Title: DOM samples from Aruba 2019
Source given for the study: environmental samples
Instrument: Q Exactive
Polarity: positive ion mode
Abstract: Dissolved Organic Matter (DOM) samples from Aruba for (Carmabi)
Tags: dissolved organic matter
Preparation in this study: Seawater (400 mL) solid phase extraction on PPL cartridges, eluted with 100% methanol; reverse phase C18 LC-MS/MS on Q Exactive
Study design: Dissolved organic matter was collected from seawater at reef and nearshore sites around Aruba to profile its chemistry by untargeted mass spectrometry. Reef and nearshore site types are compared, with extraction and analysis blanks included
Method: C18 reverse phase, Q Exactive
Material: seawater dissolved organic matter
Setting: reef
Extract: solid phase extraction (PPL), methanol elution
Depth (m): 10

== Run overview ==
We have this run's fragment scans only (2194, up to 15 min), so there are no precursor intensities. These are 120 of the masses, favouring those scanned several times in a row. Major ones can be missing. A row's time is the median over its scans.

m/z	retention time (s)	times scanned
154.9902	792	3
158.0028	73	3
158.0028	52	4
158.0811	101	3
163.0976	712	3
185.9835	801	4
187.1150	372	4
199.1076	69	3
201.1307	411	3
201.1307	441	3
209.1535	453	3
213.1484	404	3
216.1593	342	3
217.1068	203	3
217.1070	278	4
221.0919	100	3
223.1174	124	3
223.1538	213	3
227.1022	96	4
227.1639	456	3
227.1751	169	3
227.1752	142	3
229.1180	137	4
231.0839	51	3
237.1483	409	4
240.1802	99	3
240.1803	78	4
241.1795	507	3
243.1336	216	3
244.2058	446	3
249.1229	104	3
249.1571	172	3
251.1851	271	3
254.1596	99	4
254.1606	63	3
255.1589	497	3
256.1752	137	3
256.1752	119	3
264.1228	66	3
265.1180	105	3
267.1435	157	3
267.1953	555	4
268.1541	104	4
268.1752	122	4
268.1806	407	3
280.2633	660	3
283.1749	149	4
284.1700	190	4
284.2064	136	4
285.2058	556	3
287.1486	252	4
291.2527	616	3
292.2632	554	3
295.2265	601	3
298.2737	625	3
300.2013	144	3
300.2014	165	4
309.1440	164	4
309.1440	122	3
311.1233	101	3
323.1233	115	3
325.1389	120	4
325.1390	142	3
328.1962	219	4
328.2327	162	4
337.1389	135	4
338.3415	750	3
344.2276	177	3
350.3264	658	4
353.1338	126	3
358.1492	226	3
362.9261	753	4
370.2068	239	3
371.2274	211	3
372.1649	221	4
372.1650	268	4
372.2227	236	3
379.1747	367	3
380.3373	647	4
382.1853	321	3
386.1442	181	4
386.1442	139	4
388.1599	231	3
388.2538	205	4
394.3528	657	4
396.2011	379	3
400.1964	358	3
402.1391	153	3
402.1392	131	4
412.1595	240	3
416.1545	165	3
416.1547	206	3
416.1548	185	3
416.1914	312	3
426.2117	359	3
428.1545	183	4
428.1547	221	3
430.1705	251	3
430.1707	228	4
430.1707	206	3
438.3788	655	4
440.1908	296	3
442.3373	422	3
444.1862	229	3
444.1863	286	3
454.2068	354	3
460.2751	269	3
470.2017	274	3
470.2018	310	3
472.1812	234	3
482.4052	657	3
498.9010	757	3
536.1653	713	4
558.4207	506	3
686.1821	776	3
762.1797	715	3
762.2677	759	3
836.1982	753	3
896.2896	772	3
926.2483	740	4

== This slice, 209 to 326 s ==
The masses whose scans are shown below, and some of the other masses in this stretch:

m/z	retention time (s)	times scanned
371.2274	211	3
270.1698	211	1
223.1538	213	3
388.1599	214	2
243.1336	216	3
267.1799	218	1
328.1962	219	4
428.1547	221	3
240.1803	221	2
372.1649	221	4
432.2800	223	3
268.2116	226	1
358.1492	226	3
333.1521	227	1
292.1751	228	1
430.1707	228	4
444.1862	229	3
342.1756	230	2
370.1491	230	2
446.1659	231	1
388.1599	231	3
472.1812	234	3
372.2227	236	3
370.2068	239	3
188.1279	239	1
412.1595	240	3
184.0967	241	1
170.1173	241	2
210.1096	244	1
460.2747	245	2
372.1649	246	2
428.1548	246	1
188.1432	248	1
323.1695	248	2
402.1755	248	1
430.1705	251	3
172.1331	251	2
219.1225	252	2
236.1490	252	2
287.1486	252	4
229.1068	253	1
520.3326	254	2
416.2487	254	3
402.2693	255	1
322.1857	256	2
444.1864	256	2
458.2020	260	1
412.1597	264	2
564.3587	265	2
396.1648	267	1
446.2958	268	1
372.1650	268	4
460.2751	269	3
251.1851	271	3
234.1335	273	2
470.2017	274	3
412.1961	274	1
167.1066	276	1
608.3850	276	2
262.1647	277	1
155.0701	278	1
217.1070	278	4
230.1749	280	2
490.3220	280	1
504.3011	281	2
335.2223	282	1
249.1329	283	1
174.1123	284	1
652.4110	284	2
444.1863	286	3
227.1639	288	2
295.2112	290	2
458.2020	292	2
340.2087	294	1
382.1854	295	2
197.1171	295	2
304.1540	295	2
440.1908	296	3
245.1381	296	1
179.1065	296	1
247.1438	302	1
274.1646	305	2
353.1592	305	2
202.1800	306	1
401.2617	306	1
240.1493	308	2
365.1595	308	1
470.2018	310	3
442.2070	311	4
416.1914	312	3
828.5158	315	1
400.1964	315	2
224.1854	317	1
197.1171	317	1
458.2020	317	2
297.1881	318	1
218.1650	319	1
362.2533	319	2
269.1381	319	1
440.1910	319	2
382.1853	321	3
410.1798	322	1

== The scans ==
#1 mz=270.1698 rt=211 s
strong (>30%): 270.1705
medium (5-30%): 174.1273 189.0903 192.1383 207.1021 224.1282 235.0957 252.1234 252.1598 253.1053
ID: Precursor loses H2O to 252.1598, C2H6O to 224.1282. Best ion formula, uncertain: C14H24NO4+. (p = 0.77)

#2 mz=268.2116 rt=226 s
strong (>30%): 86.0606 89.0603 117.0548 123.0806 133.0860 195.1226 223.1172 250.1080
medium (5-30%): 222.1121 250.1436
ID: Best ion formula, uncertain: C12H30NO5+. This spectrum alone may not be enough to confirm it. (p = 0.64)

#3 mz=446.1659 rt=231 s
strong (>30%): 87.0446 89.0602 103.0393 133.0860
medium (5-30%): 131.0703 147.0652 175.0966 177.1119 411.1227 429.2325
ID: Assigned ions: 133.0860 C6H13O3+, 103.0393 C4H7O3+, 89.0602 C4H9O2+, 87.0446 C4H7O2+. C19H28NO11+; most likely C19H24O11 as [M+NH4]+. No structure assigned. (p = 0.90)

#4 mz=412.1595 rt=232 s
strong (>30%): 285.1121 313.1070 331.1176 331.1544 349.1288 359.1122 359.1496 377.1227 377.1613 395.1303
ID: Composition C19H26NO9+; not identified further. (p = 0.99)

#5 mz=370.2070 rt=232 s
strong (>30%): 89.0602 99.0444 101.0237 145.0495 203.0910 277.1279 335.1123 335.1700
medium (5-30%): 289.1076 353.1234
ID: Fragment formulas: 335.1700 C15H27O8+, 277.1279 C12H21O7+, 203.0910 C9H15O5+, 145.0495 C6H9O4+. C15H32NO9+; most likely C15H28O9 as [M+NH4]+. No structure assigned. (p = 0.98)

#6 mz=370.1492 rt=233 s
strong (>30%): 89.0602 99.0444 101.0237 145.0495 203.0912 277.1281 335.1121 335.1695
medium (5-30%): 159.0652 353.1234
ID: Composition C17H24NO8+; not identified further. (p = 0.98)

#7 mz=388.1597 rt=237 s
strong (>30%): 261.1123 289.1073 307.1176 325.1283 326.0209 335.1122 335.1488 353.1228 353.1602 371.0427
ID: Precursor loses H2O + NH3 to 353.1228. Fragments: 353.1228 C17H21O8+, 335.1122 C17H19O7+, 307.1176 C16H19O6+. C17H26NO9+; most likely C17H22O9 as [M+NH4]+. No structure assigned. (p = 0.96) Class: Prenol lipids.

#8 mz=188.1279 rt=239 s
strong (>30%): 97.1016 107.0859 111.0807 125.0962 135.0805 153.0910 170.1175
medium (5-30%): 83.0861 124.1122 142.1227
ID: Precursor loses H2O to 170.1175, H2O + NH3 to 153.0910, CH2O2 to 142.1227, CH2O2 + H2O to 124.1122. [M+H]+ of C9H17NO3; best candidate, uncertain: 9-amino-9-oxononanoic acid, NC(=O)CCCCCCCC(=O)O. (p = 0.53). Class: Fatty Acyls.
Possible structures for C9H17NO3 [M+H]+ (probability): 9-amino-9-oxononanoic acid, NC(=O)CCCCCCCC(=O)O: 53% | 8-amino-7-oxononanoic acid, CC(N)C(=O)CCCCCC(=O)O: 7% | 8-amino-2-methyl-8-oxooctanoic acid, CC(CCCCCC(N)=O)C(=O)O: 5% | not listed: 35%

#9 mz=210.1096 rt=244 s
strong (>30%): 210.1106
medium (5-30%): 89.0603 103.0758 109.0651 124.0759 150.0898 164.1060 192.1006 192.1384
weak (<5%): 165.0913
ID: Elutes with scan 8, and together they fit one molecule, C9H17NO3, as [M+H]+ there and [M+Na]+ here. That would make the ion C9H17NNaO3+.

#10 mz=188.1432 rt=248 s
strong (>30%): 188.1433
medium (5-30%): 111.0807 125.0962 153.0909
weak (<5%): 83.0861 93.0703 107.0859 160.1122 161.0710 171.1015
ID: Small ions: 107.0859 C8H11+, 93.0703 C7H9+, 83.0861 C6H11+. No confident formula. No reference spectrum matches.

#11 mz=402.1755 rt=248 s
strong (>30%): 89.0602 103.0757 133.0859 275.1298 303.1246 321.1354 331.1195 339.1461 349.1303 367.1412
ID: C18H28NO9+; most likely C18H24O9 as [M+NH4]+. No structure assigned.

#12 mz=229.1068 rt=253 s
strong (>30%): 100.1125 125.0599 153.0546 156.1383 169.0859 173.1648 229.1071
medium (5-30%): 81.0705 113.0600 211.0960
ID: Precursor loses H2O to 211.0960, C2H4O2 to 169.0859. Assigned ions: 211.0960 C11H15O4+, 169.0859 C9H13O3+, 153.0546 C8H9O3+, 125.0599 C7H9O2+, 113.0600 C6H9O2+, 81.0705 C6H9+. Composition C11H17O5+; not identified further. (p = 1.00)

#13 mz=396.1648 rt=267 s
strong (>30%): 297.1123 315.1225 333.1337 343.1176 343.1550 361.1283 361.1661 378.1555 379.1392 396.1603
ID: Composition C19H26NO8+; not identified further. (p = 0.99)

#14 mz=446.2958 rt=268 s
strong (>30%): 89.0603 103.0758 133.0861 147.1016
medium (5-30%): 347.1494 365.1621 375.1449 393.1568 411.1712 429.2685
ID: C19H44NO10+; most likely C19H40O10 as [M+NH4]+. No structure assigned. (p = 0.98). Class: Organooxygen compounds.
Possible structures for C19H40O10 [M+NH4]+ (probability): nonaethylene glycol monomethyl ether, COCCOCCOCCOCCOCCOCCOCCOCCOCCO: 25% | not listed: 75%

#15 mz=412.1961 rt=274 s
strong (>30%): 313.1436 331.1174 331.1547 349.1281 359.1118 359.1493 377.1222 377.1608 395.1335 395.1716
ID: Precursor loses NH3 to 395.1716, H2O + NH3 to 377.1608. Fragments: 395.1716 C20H27O8+, 377.1608 C20H25O7+, 359.1493 C20H23O6+, 331.1547 C19H23O5+, 331.1174 C18H19O6+, 313.1436 C19H21O4+. C20H30NO8+; most likely C20H26O8 as [M+NH4]+. No structure assigned. (p = 0.98)

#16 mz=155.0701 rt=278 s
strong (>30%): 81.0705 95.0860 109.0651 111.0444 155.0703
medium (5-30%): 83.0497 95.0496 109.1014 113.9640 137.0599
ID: Fragment formulas: 109.0651 C7H9O+, 81.0705 C6H9+. Composition C8H11O3+; not identified further. (p = 1.00)

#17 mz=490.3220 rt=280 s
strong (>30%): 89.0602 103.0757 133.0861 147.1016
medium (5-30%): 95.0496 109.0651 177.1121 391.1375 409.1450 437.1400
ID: Best ion formula, uncertain: C21H48NO11+. This spectrum alone may not be enough to confirm it. (p = 0.54).
Possible structures for C21H44O11 [M+NH4]+ (probability): COCCOCCOCCOCCOCCOCCOCCOCCOCCOCCO: 24% | not listed: 76%

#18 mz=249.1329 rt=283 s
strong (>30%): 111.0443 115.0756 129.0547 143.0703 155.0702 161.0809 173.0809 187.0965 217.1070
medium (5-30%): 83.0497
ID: Fragments: 129.0547 C6H9O3+, 115.0756 C6H11O2+, 111.0443 C6H7O2+. C11H21O6+; most likely C11H20O6 as [M+H]+. No structure assigned. (p = 0.99).
Possible structures for C11H20O6 [M+H]+ (probability): 6-O-[2-(2-hydroxyethoxy)ethyl] 1-O-methyl hexanedioate, COC(=O)CCCCC(=O)OCCOCCO (in silico): 13% | O=C(O)CCCCCC(=O)OCCOCCO (in silico): 4% | not listed: 83%

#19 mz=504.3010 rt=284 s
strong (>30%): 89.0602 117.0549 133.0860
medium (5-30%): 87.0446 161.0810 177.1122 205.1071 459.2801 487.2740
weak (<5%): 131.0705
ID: C21H46NO12+; most likely C21H42O12 as [M+NH4]+. No structure assigned. (p = 0.98). Class: Carboxylic acids and derivatives.
Possible structures for C21H42O12 [M+NH4]+ (probability): O=C(O)CCOCCOCCOCCOCCOCCOCCOCCOCCOCCO: 15% | COC(=O)COCCOCCOCCOCCOCCOCCOCCOCCOCCO: 7% | not listed: 78%

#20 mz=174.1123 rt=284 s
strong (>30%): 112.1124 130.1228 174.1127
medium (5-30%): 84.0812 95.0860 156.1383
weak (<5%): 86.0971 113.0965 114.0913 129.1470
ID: Fragment formulas: 130.1228 C7H16NO+, 112.1124 C7H14N+, 95.0860 C7H11+, 84.0812 C5H10N+. Composition C8H16NO3+; not identified further. Possibly formed in the source. (p = 1.00)

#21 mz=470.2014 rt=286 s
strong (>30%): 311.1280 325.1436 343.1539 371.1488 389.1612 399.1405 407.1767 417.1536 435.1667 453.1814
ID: C22H32NO10+; most likely C22H28O10 as [M+NH4]+. No structure assigned. (p = 0.94)

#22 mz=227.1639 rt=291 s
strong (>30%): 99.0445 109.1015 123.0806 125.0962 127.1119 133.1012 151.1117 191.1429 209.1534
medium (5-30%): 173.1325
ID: Fragments: 209.1534 C13H21O2+, 191.1429 C13H19O+, 151.1117 C10H15O+, 123.0806 C8H11O+, 109.1015 C8H13+, 99.0445 C5H7O2+. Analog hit: 7-methylidene-10-oxo-4-propan-2-ylundec-5-enoic acid | C=C(C=CC(CCC(=O)O)C(C)C)CCC(C)=O | [M+H]+ | delta -26.0157 | -C2H2. That gives C13H22O3 ([M+H]+). The formula is firmer than the structure.

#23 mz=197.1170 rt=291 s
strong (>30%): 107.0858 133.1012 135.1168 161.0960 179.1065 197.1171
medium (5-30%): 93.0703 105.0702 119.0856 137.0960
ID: [M+H]+ of Loliolide (C11H16O3); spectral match. C1C(O)CC(C)(C)C2=CC(=O)OC12C No standard was run, so an isomer is possible. Class: Benzofurans.

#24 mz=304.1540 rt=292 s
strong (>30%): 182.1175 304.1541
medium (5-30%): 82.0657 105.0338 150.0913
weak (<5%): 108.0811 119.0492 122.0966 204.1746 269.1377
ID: Level 2: Cocaine | C17H21NO4 | [M+H]+ | c1ccccc1C(=O)OC1CC2CCC(C1C(=O)OC)N2C Regioisomers cannot be ruled out by MS2. Compound class: Benzenoids > Benzene and substituted derivatives.

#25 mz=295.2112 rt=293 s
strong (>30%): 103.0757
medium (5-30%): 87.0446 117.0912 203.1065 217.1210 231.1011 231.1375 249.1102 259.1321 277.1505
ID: C14H31O6+; most likely C14H30O6 as [M+H]+. No structure assigned. (p = 0.92)

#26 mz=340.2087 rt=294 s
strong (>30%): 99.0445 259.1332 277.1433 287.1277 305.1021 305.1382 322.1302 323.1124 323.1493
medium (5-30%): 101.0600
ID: Small ions: 101.0600 C5H9O2+, 99.0445 C5H7O2+. No confident formula. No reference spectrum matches.

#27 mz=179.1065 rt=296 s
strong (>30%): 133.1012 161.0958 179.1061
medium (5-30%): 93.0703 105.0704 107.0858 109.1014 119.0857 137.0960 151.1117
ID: Comes out with scan 23, and together they fit one molecule, C11H16O3, as [M+H]+ there and [M+H-H2O]+ here. The ion is then C11H15O2+.
Possible structures (probability): Loliolide, CC1(C)CC(O)CC2(C)OC(=O)C=C12 as [M+H-H2O]+: 19% | 4a,7-dimethyl-6,8a-dihydro-5H-chromen-2-one, CC1=CC2OC(=O)C=CC2(C)CC1 as [M+H]+: 4% | not listed: 77%

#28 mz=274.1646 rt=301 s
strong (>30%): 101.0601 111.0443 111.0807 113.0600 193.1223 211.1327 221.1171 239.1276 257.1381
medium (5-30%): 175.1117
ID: Composition C13H24NO5+; not identified further. (p = 1.00)

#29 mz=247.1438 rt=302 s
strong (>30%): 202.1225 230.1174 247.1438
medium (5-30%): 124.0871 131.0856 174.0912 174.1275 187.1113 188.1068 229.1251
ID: Composition C14H19N2O2+; not identified further. (p = 1.00)

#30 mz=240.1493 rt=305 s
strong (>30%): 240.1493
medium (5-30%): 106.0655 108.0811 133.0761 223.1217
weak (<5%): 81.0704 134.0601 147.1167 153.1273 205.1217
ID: C15H17N3, seen as [M+H]+; assigned to Ditolylguanidine, Cc1ccccc1N=C(N)Nc1ccccc1C. (p = 0.91). Class: Benzene and substituted derivatives.
Possible structures for C15H17N3 [M+H]+ (probability): Ditolylguanidine, Cc1ccccc1N=C(N)Nc1ccccc1C: 91% | not listed: 9%

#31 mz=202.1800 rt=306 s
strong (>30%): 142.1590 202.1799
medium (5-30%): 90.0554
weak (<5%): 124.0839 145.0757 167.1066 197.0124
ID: Fragments: 142.1590 C9H20N+, 90.0554 C3H8NO2+. C11H24NO2+; most likely C11H23NO2 as [M+H]+. No structure assigned. (p = 0.97) Class: Carboxylic acids and derivatives.

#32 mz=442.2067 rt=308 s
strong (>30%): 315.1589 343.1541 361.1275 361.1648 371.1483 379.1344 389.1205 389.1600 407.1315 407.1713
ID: Fragment formulas: 407.1713 C21H27O8+, 389.1600 C21H25O7+, 361.1648 C20H25O6+, 343.1541 C20H23O5+, 315.1589 C19H23O4+. C21H32NO9+; most likely C21H28O9 as [M+NH4]+. No structure assigned. (p = 0.95)

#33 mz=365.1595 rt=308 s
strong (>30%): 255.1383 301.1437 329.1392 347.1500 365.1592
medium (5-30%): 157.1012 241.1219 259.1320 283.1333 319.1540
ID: Composition C19H25O7+; not identified further. (p = 1.00)

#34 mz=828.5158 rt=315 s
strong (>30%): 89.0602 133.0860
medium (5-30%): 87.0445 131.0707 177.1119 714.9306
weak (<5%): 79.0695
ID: Fragments: 133.0860 C6H13O3+, 89.0602 C4H9O2+. [M+NH4]+ of C36H74O19; best candidate, uncertain: OCCOCCOCCOCCOCCOCCOCCOCCOCCOCCOCCOCCOCCOCCOCCOCCOCCOCCO. (p = 0.70). Class: Organooxygen compounds.
Possible structures for C36H74O19 [M+NH4]+ (probability): OCCOCCOCCOCCOCCOCCOCCOCCOCCOCCOCCOCCOCCOCCOCCOCCOCCOCCO: 70% | not listed: 30%

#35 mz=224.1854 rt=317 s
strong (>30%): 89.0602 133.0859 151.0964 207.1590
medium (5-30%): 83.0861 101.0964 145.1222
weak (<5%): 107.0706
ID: C10H22O4, seen as [M+NH4]+; assigned to Triethylene glycol monobutyl ether, CCCCOCCOCCOCCO. (p = 0.96). Class: Organooxygen compounds.
Possible structures for C10H22O4 [M+NH4]+ (probability): Triethylene glycol monobutyl ether, CCCCOCCOCCOCCO: 96% | not listed: 4%

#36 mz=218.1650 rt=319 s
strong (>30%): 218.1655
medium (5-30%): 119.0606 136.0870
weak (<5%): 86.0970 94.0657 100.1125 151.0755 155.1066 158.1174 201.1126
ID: Assigned product ions: 136.0870 C7H10N3+, 119.0606 C7H7N2+, 100.1125 C6H14N+, 94.0657 C6H8N+, 86.0970 C5H12N+. C13H20N3+; most likely C13H19N3 as [M+H]+. No structure assigned. (p = 0.96).
Possible structures for C13H19N3 [M+H]+ (probability): 2-cyclohexyl-1-phenylguanidine, NC(=NC1CCCCC1)Nc1ccccc1: 36% | not listed: 64%

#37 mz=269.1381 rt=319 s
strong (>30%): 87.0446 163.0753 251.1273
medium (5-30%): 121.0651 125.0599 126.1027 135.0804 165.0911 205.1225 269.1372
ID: C14H21O5+; most likely C14H20O5 as [M+H]+. No structure assigned. (p = 0.83)

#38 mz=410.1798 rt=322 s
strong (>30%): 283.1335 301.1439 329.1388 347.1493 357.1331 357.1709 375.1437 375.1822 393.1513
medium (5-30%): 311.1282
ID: C20H28NO8+; most likely C20H24O8 as [M+NH4]+. No structure assigned. (p = 0.95)

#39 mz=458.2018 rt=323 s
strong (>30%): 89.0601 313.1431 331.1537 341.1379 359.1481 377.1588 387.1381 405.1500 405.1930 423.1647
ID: C21H32NO10+; most likely C21H28O10 as [M+NH4]+. No structure assigned. (p = 0.95)

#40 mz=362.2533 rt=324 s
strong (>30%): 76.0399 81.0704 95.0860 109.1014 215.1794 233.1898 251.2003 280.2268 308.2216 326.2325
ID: C18H36NO6+; most likely C18H35NO6 as [M+H]+. No structure assigned. (p = 0.99). Class: Carboxylic acids and derivatives.
Possible structures for C18H35NO6 [M+H]+ (probability): O=C(O)CNC(=O)CCCCCCCC(O)C(O)CCCCCCO (in silico): 16% | not listed: 84%

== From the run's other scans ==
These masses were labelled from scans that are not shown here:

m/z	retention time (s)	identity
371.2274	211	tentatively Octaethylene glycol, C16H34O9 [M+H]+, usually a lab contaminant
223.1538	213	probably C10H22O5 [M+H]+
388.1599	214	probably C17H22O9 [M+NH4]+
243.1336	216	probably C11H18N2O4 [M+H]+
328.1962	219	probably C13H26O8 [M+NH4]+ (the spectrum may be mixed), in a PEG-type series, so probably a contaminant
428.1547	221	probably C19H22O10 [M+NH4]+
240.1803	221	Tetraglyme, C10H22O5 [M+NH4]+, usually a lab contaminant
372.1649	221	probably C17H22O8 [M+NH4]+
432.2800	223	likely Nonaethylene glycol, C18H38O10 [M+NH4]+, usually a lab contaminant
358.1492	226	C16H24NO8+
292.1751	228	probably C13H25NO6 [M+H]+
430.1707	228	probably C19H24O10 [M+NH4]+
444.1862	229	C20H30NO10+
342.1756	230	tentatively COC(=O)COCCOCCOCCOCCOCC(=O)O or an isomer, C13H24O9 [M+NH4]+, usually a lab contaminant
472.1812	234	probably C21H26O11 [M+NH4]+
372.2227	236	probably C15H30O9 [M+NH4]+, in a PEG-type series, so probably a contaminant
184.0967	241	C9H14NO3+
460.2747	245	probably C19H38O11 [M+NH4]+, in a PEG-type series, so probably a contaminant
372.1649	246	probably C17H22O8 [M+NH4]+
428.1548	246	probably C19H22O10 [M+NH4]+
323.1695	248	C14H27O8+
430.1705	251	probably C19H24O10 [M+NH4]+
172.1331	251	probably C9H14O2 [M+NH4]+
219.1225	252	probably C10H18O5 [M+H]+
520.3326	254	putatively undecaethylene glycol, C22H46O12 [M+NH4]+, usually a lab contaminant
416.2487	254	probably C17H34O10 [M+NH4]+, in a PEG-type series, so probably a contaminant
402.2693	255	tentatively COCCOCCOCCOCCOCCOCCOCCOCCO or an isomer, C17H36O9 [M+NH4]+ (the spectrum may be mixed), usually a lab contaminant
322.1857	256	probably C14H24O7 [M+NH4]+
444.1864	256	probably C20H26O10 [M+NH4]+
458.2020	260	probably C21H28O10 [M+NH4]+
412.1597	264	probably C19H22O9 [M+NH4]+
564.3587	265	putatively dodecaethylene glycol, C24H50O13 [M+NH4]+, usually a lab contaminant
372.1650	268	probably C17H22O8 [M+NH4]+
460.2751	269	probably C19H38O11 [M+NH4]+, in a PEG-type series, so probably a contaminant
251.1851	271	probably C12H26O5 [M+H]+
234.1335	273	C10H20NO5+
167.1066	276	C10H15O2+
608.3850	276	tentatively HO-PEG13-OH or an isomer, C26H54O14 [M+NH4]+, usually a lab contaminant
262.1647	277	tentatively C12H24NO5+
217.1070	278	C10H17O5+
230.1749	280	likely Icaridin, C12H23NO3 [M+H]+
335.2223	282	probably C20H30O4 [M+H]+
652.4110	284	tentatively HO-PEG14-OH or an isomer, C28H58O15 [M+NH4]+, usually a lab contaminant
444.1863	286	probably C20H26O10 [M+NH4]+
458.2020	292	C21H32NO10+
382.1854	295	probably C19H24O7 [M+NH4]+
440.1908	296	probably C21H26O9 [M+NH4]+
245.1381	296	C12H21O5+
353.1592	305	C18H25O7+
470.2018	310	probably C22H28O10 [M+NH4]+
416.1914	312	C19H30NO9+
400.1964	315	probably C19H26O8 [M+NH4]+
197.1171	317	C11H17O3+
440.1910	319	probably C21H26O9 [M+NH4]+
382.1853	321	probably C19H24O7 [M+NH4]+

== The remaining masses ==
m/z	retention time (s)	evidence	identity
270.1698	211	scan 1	tentatively C14H24NO4+
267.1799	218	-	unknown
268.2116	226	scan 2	tentatively C12H30NO5+
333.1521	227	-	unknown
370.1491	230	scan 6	C17H24NO8+
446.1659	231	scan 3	probably C19H24O11 [M+NH4]+
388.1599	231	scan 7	probably C17H22O9 [M+NH4]+
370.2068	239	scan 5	probably C15H28O9 [M+NH4]+
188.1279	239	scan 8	tentatively 9-amino-9-oxononanoic acid, C9H17NO3 [M+H]+
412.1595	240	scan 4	C19H26NO9+
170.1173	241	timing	probably [M+H-H2O]+ of the molecule that gives 188.1279 (tentatively 9-amino-9-oxononanoic acid)
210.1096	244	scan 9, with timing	probably [M+Na]+ of the molecule that gives 188.1279 (tentatively 9-amino-9-oxononanoic acid)
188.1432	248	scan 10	unknown
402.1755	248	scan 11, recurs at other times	probably C18H24O9 [M+NH4]+ (perhaps background, or a peak's tail)
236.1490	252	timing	probably [M+NH4]+ of the molecule that gives 219.1225 (C10H18O5)
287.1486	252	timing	probably [M+H-H2O]+ of the molecule that gives 322.1857 (C14H24O7)
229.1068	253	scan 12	C11H17O5+
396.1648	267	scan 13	C19H26NO8+
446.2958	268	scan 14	probably C19H40O10 [M+NH4]+, in a PEG-type series, so probably a contaminant
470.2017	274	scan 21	probably C22H28O10 [M+NH4]+
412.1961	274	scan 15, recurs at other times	probably C20H26O8 [M+NH4]+ (perhaps background, or a peak's tail)
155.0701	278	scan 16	C8H11O3+
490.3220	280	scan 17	tentatively C21H48NO11+, in a PEG-type series, so probably a contaminant
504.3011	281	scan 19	probably C21H42O12 [M+NH4]+, in a PEG-type series, so probably a contaminant
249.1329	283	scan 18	probably C11H20O6 [M+H]+
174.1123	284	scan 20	C8H16NO3+
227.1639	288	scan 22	probably C13H22O3 [M+H]+
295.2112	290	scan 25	probably C14H30O6 [M+H]+
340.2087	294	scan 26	unknown
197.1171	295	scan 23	putatively Loliolide, C11H16O3 [M+H]+
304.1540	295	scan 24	putatively Cocaine, C17H21NO4 [M+H]+
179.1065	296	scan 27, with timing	probably [M+H-H2O]+ of the molecule that gives 197.1171 (putatively Loliolide)
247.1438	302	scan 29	C14H19N2O2+
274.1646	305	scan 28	C13H24NO5+
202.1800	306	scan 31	probably C11H23NO2 [M+H]+
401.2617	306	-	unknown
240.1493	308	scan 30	Ditolylguanidine, C15H17N3 [M+H]+, usually a lab contaminant
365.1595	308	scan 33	C19H25O7+
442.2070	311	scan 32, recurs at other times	probably C21H28O9 [M+NH4]+ (perhaps background, or a peak's tail)
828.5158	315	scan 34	tentatively OCCOCCOCCOCCOCCOCCOCCOCCOCCOCCOCCOCCOCCOCCOCCOCCOCCOCCO, C36H74O19 [M+NH4]+, usually a lab contaminant
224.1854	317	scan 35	Triethylene glycol monobutyl ether, C10H22O4 [M+NH4]+, usually a lab contaminant
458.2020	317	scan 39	probably C21H28O10 [M+NH4]+
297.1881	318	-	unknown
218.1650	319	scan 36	probably C13H19N3 [M+H]+
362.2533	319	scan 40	probably C18H35NO6 [M+H]+
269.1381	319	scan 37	probably C14H20O5 [M+H]+
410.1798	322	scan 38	probably C20H24O8 [M+NH4]+

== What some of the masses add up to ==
- At 239 s, 3 masses probably come from one molecule, tentatively 9-amino-9-oxononanoic acid (C9H17NO3): 188.1279 [M+H]+, 210.1096 [M+Na]+ and 170.1173 [M+H-H2O]+.
- At 252 s, 2 masses probably come from one molecule, C10H18O5: 219.1225 [M+H]+ and 236.1490 [M+NH4]+.
- At 256 s, 2 masses probably come from one molecule, C14H24O7: 322.1857 [M+NH4]+ and 287.1486 [M+H-H2O]+.
- At 295 s, 2 masses probably come from one molecule, putatively Loliolide (C11H16O3): 197.1171 [M+H]+ and 179.1065 [M+H-H2O]+.